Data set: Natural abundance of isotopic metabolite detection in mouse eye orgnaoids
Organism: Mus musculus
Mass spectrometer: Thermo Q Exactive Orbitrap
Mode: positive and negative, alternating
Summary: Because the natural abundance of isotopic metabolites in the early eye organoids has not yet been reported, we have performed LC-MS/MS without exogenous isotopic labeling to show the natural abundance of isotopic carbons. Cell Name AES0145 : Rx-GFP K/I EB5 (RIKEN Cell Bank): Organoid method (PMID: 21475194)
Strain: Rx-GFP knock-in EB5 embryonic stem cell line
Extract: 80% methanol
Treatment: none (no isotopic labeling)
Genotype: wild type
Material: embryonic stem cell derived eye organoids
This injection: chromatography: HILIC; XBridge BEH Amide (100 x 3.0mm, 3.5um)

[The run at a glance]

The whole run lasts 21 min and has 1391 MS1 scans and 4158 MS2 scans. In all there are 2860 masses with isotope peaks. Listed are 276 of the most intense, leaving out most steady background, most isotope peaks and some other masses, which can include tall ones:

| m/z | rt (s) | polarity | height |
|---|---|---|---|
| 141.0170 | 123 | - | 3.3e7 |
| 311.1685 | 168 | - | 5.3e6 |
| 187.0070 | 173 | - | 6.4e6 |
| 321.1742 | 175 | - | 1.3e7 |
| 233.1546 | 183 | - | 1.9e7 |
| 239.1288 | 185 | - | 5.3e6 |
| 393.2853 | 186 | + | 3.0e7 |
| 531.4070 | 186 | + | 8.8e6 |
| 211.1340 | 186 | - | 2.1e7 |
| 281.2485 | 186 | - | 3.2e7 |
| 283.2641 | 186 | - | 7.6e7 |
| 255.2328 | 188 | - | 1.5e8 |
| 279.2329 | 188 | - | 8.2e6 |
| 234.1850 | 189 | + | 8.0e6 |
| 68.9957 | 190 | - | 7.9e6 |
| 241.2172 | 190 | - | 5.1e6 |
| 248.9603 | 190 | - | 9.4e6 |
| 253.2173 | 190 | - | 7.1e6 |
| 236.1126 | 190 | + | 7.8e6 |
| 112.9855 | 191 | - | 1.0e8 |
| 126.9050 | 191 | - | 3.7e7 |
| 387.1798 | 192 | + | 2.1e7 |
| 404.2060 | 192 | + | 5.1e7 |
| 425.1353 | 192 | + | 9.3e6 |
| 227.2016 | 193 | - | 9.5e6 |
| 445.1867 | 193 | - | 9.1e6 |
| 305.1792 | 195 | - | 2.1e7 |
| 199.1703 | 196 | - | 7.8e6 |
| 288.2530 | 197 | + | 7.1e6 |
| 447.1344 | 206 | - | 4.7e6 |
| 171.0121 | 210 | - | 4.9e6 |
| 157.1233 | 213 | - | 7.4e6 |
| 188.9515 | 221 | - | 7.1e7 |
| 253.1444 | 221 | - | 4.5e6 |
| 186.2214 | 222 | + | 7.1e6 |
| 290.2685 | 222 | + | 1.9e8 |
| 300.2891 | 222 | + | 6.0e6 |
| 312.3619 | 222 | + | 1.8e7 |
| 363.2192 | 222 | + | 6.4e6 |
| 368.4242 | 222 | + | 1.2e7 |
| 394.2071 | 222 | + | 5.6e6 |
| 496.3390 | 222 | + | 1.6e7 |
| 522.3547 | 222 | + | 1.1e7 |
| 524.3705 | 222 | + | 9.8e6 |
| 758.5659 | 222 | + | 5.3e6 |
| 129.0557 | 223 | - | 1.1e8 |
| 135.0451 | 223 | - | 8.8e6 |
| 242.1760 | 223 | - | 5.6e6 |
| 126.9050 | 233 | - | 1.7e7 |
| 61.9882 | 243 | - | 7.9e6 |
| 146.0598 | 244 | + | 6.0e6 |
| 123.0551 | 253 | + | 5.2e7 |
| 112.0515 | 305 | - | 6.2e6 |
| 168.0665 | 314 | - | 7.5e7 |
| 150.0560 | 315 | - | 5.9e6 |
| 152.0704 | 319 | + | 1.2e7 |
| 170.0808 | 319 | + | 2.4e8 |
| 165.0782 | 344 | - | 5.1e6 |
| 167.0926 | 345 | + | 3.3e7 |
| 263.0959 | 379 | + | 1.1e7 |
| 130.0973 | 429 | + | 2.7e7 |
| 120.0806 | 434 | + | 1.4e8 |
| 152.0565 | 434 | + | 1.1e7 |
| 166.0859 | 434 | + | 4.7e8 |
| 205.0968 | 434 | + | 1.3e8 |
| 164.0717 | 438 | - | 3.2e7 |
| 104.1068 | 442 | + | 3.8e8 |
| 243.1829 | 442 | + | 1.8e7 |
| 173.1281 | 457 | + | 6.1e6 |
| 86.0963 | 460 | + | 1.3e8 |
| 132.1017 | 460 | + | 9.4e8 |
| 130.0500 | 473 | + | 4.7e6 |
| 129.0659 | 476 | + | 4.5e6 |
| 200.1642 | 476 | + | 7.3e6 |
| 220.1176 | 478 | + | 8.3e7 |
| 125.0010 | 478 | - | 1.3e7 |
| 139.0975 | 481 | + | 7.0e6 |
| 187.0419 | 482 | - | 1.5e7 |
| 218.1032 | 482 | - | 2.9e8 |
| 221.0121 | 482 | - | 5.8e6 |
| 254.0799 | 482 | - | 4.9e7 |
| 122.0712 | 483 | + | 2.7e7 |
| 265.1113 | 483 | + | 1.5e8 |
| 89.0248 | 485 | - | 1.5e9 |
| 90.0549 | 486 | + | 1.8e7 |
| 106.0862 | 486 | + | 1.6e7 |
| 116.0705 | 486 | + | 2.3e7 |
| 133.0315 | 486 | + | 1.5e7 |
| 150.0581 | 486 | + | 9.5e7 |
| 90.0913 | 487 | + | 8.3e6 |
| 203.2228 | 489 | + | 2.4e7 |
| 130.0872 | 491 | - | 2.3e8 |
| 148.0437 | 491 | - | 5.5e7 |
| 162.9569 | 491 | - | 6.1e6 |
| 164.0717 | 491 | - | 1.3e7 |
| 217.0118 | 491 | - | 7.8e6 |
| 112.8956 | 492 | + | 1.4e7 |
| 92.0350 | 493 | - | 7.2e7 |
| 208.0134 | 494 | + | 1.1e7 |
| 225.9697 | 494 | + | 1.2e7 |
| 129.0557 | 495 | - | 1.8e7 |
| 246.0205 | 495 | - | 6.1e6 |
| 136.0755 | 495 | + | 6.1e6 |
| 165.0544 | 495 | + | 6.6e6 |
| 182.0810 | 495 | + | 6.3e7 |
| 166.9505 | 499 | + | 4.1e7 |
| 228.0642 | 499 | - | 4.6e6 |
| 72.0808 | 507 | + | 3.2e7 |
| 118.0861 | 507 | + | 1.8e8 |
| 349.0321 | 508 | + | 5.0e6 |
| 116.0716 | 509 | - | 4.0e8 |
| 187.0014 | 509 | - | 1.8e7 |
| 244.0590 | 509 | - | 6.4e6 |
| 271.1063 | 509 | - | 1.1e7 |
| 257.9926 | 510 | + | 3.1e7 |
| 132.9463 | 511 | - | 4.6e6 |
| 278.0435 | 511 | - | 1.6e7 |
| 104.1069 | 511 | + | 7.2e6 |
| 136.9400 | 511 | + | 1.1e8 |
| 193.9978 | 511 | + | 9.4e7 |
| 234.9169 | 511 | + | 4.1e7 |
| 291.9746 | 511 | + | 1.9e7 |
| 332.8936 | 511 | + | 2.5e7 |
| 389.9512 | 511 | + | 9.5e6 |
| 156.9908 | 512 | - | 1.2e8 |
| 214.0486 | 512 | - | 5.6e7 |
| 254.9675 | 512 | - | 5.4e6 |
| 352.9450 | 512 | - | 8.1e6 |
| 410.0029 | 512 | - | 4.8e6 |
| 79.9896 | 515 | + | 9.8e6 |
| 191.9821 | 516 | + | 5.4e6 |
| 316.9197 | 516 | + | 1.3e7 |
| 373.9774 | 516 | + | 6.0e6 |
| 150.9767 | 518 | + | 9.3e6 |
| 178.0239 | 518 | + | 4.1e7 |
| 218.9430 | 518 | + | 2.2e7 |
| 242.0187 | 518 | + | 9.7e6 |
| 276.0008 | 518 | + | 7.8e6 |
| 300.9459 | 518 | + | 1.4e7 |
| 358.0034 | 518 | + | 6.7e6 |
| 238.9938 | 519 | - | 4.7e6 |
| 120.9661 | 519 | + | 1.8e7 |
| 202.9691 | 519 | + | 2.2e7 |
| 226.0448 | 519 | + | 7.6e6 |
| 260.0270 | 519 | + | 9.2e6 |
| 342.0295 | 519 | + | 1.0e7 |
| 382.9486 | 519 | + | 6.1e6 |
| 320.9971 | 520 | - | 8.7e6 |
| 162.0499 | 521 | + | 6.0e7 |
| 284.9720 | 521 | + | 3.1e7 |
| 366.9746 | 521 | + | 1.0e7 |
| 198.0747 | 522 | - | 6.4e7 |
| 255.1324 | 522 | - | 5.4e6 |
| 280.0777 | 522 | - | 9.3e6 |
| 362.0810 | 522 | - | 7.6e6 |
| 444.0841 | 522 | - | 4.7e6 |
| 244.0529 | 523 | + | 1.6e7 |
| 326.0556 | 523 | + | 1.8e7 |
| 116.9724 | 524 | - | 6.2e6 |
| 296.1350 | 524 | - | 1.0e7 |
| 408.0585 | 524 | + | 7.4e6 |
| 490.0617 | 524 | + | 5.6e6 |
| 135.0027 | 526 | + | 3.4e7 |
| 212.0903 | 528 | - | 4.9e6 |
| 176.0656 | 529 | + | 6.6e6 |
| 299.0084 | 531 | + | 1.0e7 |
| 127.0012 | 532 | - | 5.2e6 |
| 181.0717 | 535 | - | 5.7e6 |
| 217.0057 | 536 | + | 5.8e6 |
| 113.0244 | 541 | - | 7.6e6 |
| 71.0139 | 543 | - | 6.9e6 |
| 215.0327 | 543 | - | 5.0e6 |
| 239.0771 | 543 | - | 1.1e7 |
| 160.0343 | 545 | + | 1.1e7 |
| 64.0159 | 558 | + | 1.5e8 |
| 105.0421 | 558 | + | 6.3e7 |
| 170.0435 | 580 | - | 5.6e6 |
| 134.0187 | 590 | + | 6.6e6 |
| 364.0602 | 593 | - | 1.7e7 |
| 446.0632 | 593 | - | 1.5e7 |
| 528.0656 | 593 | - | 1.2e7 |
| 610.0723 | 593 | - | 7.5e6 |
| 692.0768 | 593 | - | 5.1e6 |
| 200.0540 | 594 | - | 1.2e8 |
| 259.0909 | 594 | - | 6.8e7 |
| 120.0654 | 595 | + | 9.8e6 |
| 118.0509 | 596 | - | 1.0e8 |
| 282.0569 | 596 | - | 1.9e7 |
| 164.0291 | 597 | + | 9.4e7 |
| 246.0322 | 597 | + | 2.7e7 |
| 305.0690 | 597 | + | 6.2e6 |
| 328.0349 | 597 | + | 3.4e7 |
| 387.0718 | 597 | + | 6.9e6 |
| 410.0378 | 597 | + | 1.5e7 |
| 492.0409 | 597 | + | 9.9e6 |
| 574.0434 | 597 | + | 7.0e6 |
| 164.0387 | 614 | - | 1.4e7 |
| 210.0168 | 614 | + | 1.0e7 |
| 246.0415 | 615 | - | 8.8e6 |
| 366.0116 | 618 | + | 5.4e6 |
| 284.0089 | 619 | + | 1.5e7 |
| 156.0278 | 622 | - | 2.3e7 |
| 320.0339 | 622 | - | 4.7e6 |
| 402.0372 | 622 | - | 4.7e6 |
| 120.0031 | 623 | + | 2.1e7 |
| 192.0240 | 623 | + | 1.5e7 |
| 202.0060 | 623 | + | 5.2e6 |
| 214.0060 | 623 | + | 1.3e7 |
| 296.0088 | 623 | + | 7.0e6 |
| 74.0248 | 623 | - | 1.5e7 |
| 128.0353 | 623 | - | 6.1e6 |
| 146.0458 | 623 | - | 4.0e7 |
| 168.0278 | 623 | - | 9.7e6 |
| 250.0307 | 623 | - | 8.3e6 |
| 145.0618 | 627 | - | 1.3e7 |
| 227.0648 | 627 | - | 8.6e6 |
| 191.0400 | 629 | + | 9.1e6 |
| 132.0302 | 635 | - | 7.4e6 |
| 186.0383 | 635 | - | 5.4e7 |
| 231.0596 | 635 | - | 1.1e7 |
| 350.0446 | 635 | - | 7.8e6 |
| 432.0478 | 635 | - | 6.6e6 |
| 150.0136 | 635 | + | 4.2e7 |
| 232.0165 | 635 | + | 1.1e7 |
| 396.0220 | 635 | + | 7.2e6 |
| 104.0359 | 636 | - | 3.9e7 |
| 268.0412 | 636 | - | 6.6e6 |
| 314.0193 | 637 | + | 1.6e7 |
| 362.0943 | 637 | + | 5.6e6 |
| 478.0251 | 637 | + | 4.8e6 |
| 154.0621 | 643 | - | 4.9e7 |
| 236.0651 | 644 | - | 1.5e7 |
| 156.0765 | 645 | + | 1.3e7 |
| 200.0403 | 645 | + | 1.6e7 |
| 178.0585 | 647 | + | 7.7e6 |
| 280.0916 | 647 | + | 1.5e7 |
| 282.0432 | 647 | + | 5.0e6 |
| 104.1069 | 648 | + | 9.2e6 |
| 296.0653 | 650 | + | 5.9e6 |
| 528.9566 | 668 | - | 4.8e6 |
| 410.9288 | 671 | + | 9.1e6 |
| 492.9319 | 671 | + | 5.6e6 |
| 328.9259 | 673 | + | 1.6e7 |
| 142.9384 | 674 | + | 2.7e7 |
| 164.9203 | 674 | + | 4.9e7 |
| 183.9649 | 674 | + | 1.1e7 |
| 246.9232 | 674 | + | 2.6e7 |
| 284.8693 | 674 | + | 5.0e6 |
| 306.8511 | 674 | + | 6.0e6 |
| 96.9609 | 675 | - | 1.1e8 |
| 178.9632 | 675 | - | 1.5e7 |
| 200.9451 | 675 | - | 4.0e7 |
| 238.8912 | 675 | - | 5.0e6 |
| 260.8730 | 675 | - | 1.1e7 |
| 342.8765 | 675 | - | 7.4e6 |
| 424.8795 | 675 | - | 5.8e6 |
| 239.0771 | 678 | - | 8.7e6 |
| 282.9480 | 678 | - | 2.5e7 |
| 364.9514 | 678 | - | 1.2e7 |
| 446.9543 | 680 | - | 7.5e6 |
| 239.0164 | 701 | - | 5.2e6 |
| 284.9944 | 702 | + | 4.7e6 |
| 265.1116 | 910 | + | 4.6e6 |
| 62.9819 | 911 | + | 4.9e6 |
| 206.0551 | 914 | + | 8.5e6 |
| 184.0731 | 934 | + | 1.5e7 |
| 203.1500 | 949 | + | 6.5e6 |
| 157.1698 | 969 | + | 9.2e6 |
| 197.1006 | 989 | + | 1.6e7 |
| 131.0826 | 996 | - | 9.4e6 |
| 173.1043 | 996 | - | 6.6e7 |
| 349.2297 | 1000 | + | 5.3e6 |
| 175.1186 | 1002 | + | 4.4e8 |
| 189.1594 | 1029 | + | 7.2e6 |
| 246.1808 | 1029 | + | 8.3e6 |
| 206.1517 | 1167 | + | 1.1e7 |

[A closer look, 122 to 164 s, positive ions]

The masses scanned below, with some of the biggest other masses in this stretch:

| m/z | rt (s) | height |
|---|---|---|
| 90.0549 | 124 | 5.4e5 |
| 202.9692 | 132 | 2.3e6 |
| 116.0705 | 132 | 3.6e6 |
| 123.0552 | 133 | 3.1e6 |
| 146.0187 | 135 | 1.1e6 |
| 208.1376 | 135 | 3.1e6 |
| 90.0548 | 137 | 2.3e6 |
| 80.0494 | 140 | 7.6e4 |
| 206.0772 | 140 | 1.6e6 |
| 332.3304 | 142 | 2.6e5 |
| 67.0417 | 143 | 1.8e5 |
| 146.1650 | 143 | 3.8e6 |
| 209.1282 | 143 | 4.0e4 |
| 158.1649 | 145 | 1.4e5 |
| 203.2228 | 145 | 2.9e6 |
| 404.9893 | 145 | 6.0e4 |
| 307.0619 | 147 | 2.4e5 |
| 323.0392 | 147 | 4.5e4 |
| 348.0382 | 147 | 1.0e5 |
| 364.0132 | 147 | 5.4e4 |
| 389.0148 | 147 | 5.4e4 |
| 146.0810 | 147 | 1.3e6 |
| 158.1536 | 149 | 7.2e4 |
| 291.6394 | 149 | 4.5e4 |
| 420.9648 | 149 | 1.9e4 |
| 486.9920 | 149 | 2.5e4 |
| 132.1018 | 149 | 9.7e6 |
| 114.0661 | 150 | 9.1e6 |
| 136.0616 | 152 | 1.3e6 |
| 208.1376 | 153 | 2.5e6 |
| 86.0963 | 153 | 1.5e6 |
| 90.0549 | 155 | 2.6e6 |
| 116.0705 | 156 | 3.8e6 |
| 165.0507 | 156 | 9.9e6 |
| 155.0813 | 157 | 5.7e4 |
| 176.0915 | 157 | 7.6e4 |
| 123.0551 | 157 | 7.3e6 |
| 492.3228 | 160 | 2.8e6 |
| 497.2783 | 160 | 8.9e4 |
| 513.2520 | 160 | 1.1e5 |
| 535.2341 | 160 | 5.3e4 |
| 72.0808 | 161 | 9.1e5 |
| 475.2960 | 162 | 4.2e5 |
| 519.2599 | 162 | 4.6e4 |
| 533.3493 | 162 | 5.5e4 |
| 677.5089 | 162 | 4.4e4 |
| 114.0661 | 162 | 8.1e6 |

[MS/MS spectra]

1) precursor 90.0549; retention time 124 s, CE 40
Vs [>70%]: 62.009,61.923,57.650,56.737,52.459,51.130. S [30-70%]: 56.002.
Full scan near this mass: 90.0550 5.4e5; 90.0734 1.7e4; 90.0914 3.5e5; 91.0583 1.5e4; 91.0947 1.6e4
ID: Composition C3H8NO2+; not identified further. Much of the strong signal is not assigned to this ion.

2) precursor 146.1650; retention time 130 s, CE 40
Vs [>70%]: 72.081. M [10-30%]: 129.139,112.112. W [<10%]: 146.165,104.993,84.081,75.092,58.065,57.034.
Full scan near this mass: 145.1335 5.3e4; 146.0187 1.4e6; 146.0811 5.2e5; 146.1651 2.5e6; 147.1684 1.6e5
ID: [M+H]+, C7H19N3, NCCCCNCCCN, spermidine [level 2]. Belongs to Organic nitrogen compounds / Organonitrogen compounds.
Fragment ions: 58.065: C3H8N+ loss of C4H12N2; 72.081: C4H10N+ (piece *CCCCN); 75.092: C3H11N2+ loss of C4H9N; 129.139: C7H17N2+ loss of NH3; 146.165: precursor

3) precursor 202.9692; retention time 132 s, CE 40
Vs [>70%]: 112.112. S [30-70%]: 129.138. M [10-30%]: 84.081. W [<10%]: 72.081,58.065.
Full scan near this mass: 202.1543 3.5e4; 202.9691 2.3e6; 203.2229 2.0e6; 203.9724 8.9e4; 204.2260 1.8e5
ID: No annotation.

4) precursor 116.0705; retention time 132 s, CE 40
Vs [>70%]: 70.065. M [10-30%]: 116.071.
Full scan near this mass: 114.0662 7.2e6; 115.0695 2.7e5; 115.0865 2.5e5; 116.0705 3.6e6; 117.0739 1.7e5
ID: Likely formula C5H9NO2 ([M+H]+, ion C5H10NO2+). Likely class: Carboxylic acids and derivatives.
Chance of each structure for C5H9NO2 [M+H]+: 34% Proline, O=C(O)C1CCCN1; 3% Allylglycine, C=CCC(N)C(=O)O; 63% not listed
Fragment ions: 70.065: C4H8N+ loss of CH2O2; 116.071: precursor

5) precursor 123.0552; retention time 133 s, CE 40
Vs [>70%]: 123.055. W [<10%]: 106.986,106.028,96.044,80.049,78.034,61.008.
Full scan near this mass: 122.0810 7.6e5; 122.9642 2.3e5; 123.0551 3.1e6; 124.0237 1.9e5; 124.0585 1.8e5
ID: Likely Nicotinamide, NC(=O)c1cccnc1 or a close isomer (C6H6N2O, [M+H]+).
Chance of each structure for C6H6N2O [M+H]+: 44% Nicotinamide, NC(=O)c1cccnc1; 56% not listed
Fragment ions: 78.034: C5H4N+ loss of CH3NO; 80.049: C5H6N+ loss of HNCO; 96.044: C5H6NO+ loss of HCN; 106.028: C6H4NO+ loss of NH3; 123.055: precursor

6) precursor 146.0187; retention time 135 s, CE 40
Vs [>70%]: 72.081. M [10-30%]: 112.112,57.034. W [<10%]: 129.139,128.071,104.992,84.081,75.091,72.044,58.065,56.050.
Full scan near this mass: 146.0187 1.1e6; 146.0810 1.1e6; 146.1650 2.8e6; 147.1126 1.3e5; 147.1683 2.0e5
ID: Unknown. The spectrum may be mixed.

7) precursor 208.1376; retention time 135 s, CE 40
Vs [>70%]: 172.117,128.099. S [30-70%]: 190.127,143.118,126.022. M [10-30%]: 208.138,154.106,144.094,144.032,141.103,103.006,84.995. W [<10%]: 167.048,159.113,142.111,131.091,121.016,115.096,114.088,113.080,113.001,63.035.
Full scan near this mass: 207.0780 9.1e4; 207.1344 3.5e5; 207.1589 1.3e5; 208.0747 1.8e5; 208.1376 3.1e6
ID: Neutral losses: H2O to 190.127, 2 H2O to 172.117, 3 H2O to 154.106.

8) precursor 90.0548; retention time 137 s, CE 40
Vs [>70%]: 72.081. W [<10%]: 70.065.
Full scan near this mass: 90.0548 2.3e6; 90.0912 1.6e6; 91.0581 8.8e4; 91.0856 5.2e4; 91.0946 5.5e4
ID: Composition C3H8NO2+; not identified further. Much of the strong signal is not assigned to this ion.

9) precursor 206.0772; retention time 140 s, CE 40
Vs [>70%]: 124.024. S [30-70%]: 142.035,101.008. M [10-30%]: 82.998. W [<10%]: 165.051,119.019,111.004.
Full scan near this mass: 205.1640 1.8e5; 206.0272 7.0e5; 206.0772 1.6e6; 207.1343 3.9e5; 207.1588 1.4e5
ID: Reads as magnesium adduct ion (MgC8H12N3O2+).

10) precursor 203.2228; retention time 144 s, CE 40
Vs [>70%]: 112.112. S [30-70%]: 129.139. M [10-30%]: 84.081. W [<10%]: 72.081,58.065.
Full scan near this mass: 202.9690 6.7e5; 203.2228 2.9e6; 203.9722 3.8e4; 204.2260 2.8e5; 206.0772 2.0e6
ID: Composition C10H27N4+; not identified further. Much of the strong signal is not assigned to this ion.

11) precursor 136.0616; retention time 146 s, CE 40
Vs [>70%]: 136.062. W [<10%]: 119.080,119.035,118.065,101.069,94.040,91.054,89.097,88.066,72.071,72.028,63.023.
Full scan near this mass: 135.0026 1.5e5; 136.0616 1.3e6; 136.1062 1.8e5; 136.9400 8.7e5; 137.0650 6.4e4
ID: Tentative composition C5H6N5+.

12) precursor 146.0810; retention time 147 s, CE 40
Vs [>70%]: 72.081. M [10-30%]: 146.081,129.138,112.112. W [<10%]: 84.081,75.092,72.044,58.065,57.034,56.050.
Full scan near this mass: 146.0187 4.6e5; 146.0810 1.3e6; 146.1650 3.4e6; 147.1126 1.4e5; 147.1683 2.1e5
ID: Likely formula C6H11NO3 ([M+H]+, ion C6H12NO3+). Likely class: Carboxylic acids and derivatives.
Fragment ions: 57.034: C3H5O+ loss of C3H7NO2; 58.065: C3H8N+ loss of C3H4O3; 72.081: C4H10N+ loss of C2H2O3; 84.081: C5H10N+ loss of CH2O3; 146.081: precursor

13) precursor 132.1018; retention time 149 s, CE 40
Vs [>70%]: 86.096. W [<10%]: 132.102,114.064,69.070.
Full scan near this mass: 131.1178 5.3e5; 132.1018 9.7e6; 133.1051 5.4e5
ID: Likely formula C6H13NO2 ([M+H]+, ion C6H14NO2+). Likely class: Carboxylic acids and derivatives.
Chance of each structure for C6H13NO2 [M+H]+: 22% Isoleucine, CCC(C)C(N)C(=O)O; 12% Leucine, CC(C)CC(N)C(=O)O; 4% Norleucine, CCCCC(N)C(=O)O; 62% not listed
Fragment ions: 69.070: C5H9+ loss of CH5NO2; 86.096: C5H12N+ loss of CH2O2; 132.102: precursor

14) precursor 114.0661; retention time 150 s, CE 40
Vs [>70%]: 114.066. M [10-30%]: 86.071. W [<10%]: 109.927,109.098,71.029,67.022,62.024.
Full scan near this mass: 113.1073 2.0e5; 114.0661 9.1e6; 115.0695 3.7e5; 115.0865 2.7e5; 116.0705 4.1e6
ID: Likely formula C4H7N3O ([M+H]+, ion C4H8N3O+).
Fragment ions: 86.071: C3H8N3+ loss of CO; 114.066: precursor

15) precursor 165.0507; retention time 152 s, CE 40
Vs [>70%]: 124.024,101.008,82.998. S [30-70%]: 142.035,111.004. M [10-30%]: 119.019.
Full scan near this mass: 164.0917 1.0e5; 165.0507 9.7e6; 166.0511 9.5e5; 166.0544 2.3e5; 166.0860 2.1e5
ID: Reads as magnesium adduct ion (MgC6H9N2O2+).

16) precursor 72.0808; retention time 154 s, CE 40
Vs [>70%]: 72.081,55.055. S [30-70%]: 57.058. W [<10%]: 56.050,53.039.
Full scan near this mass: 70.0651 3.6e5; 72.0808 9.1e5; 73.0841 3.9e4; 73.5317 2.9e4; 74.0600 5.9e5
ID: Composition C4H10N+; not identified further. Possibly formed in the source.
Fragment ions: 55.055: C4H7+ loss of NH3; 72.081: precursor

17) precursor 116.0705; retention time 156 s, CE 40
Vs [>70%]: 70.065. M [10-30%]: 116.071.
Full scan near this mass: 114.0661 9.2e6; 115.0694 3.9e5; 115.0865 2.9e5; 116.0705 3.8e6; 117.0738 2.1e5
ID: Likely formula C5H9NO2 ([M+H]+, ion C5H10NO2+). Likely class: Carboxylic acids and derivatives. This scan alone may not settle the call.
Chance of each structure for C5H9NO2 [M+H]+: 31% Proline, O=C(O)C1CCCN1; 3% Allylglycine, C=CCC(N)C(=O)O; 66% not listed
Fragment ions: 70.065: C4H8N+ loss of CH2O2; 116.071: precursor

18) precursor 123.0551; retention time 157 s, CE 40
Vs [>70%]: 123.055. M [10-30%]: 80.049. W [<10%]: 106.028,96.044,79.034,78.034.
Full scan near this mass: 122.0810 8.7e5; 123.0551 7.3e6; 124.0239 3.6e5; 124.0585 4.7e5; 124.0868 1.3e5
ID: Likely Nicotinamide, NC(=O)c1cccnc1 or a close isomer (C6H6N2O, [M+H]+). Likely class: Pyridines and derivatives.
Chance of each structure for C6H6N2O [M+H]+: 45% Nicotinamide, NC(=O)c1cccnc1; 55% not listed
Fragment ions: 78.034: C5H4N+ loss of CH3NO; 80.049: C5H6N+ loss of HNCO; 96.044: C5H6NO+ loss of HCN; 106.028: C6H4NO+ loss of NH3; 123.055: precursor

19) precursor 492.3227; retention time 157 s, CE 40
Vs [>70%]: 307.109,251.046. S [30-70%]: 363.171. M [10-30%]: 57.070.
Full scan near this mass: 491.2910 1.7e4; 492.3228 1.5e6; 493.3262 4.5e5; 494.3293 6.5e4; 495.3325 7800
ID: Tentative composition C28H47NO4P+. Likely class: Organic phosphoric acids and derivatives.
Chance of each structure for C28H43O4P [M+NH4]+: 12% bis(2,4-ditert-butylphenyl) hydrogen phosphate, CC(C)(C)c1ccc(OP(=O)(O)Oc2ccc(C(C)(C)C)cc2C(C)(C)C)c(C(C)(C)C)c1; 88% not listed
Fragment ions: 57.070: C4H9+; 251.046: C12H12O4P+; 307.109: C16H20O4P+; 363.171: C20H28O4P+

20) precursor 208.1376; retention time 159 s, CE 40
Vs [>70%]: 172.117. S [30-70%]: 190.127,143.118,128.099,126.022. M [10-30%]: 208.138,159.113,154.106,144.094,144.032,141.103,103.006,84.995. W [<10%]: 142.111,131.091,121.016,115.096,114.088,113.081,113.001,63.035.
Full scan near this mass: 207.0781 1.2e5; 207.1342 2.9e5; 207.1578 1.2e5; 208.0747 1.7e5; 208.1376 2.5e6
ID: Neutral losses: H2O to 190.127, 2 H2O to 172.117, 3 H2O to 154.106.

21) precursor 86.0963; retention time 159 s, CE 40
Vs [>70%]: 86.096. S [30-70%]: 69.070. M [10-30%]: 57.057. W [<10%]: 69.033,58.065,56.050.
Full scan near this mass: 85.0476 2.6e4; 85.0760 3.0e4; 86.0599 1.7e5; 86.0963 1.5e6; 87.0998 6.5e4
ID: Composition C5H12N+; not identified further.
Fragment ions: 56.050: C3H6N+ loss of C2H6; 58.065: C3H8N+ loss of C2H4; 69.070: C5H9+ loss of NH3; 86.096: precursor

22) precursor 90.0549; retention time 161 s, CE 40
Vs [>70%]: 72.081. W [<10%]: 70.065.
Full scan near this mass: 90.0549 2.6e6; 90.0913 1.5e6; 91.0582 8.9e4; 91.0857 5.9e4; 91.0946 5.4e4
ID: Composition C3H8NO2+; not identified further. Much of the strong signal is not assigned to this ion.

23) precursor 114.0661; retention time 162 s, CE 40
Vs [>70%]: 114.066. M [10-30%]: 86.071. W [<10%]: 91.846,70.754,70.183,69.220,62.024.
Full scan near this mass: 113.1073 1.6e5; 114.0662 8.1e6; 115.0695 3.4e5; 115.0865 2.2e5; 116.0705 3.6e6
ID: Likely formula C4H7N3O ([M+H]+, ion C4H8N3O+).
Fragment ions: 86.071: C3H8N3+ loss of CO; 114.066: precursor

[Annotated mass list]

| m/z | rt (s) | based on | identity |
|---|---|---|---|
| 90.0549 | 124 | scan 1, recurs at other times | probably C3H8NO2+ (the spectrum may be mixed) (perhaps background, or a peak's tail) |
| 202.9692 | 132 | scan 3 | unknown |
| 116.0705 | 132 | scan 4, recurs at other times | probably C5H9NO2 [M+H]+ (perhaps background, or a peak's tail) |
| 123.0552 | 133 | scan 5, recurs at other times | likely Nicotinamide or an isomer, C6H6N2O [M+H]+ (perhaps background, or a peak's tail) |
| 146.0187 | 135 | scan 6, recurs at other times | unknown (perhaps background, or a peak's tail) |
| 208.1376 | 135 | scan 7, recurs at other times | unknown (perhaps background, or a peak's tail) |
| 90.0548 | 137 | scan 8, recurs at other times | probably C3H8NO2+ (the spectrum may be mixed) (perhaps background, or a peak's tail) |
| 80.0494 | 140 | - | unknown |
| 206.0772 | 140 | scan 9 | probably a magnesium adduct ion |
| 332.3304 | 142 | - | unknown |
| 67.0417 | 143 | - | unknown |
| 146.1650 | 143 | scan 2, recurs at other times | putatively spermidine, C7H19N3 [M+H]+ (perhaps background, or a peak's tail) |
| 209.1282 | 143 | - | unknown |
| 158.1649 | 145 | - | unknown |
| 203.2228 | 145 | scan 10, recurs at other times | probably C10H27N4+ (the spectrum may be mixed) (perhaps background, or a peak's tail) |
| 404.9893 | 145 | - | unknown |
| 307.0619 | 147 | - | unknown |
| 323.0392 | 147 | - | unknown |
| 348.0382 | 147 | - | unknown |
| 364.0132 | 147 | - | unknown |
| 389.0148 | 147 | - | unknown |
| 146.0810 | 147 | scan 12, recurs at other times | probably C6H11NO3 [M+H]+ (perhaps background, or a peak's tail) |
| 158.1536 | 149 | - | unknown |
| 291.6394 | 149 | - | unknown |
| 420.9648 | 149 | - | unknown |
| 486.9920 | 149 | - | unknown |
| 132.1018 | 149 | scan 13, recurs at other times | probably C6H13NO2 [M+H]+ (perhaps background, or a peak's tail) |
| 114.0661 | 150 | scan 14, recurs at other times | probably C4H7N3O [M+H]+ (perhaps background, or a peak's tail) |
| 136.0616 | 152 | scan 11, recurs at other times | tentatively C5H6N5+ (perhaps background, or a peak's tail) |
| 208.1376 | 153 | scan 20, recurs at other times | unknown (perhaps background, or a peak's tail) |
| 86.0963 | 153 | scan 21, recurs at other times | C5H12N+ (perhaps background, or a peak's tail) |
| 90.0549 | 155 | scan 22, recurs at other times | probably C3H8NO2+ (the spectrum may be mixed) (perhaps background, or a peak's tail) |
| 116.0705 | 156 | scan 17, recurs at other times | probably C5H9NO2 [M+H]+ (perhaps background, or a peak's tail) |
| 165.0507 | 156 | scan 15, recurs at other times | probably a magnesium adduct ion (perhaps background, or a peak's tail) |
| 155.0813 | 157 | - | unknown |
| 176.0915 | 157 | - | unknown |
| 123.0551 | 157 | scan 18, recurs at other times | likely Nicotinamide or an isomer, C6H6N2O [M+H]+ (perhaps background, or a peak's tail) |
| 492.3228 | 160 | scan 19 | tentatively C28H47NO4P+, which with 475.2960, 497.2783, 513.2520 and 519.2599 fits [M+NH4]+ of C28H43O4P |
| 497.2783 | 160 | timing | probably [M+Na]+ of the molecule that gives 492.3228 (tentatively C28H43O4P) |
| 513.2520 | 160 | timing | probably [M+K]+ of the molecule that gives 492.3228 (tentatively C28H43O4P) |
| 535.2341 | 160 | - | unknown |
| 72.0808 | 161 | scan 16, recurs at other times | C4H10N+ (perhaps background, or a peak's tail) |
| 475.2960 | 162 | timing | probably [M+H]+ of the molecule that gives 492.3228 (tentatively C28H43O4P) |
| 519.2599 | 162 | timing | probably [M+2Na-H]+ of the molecule that gives 492.3228 (tentatively C28H43O4P) |
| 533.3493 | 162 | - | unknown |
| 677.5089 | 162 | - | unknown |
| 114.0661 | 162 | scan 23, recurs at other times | probably C4H7N3O [M+H]+ (perhaps background, or a peak's tail) |

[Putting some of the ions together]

- At 160 s, 5 masses probably come from one molecule, C28H43O4P: 492.3228 [M+NH4]+, 475.2960 [M+H]+, 497.2783 [M+Na]+, 513.2520 [M+K]+ and 519.2599 [M+2Na-H]+.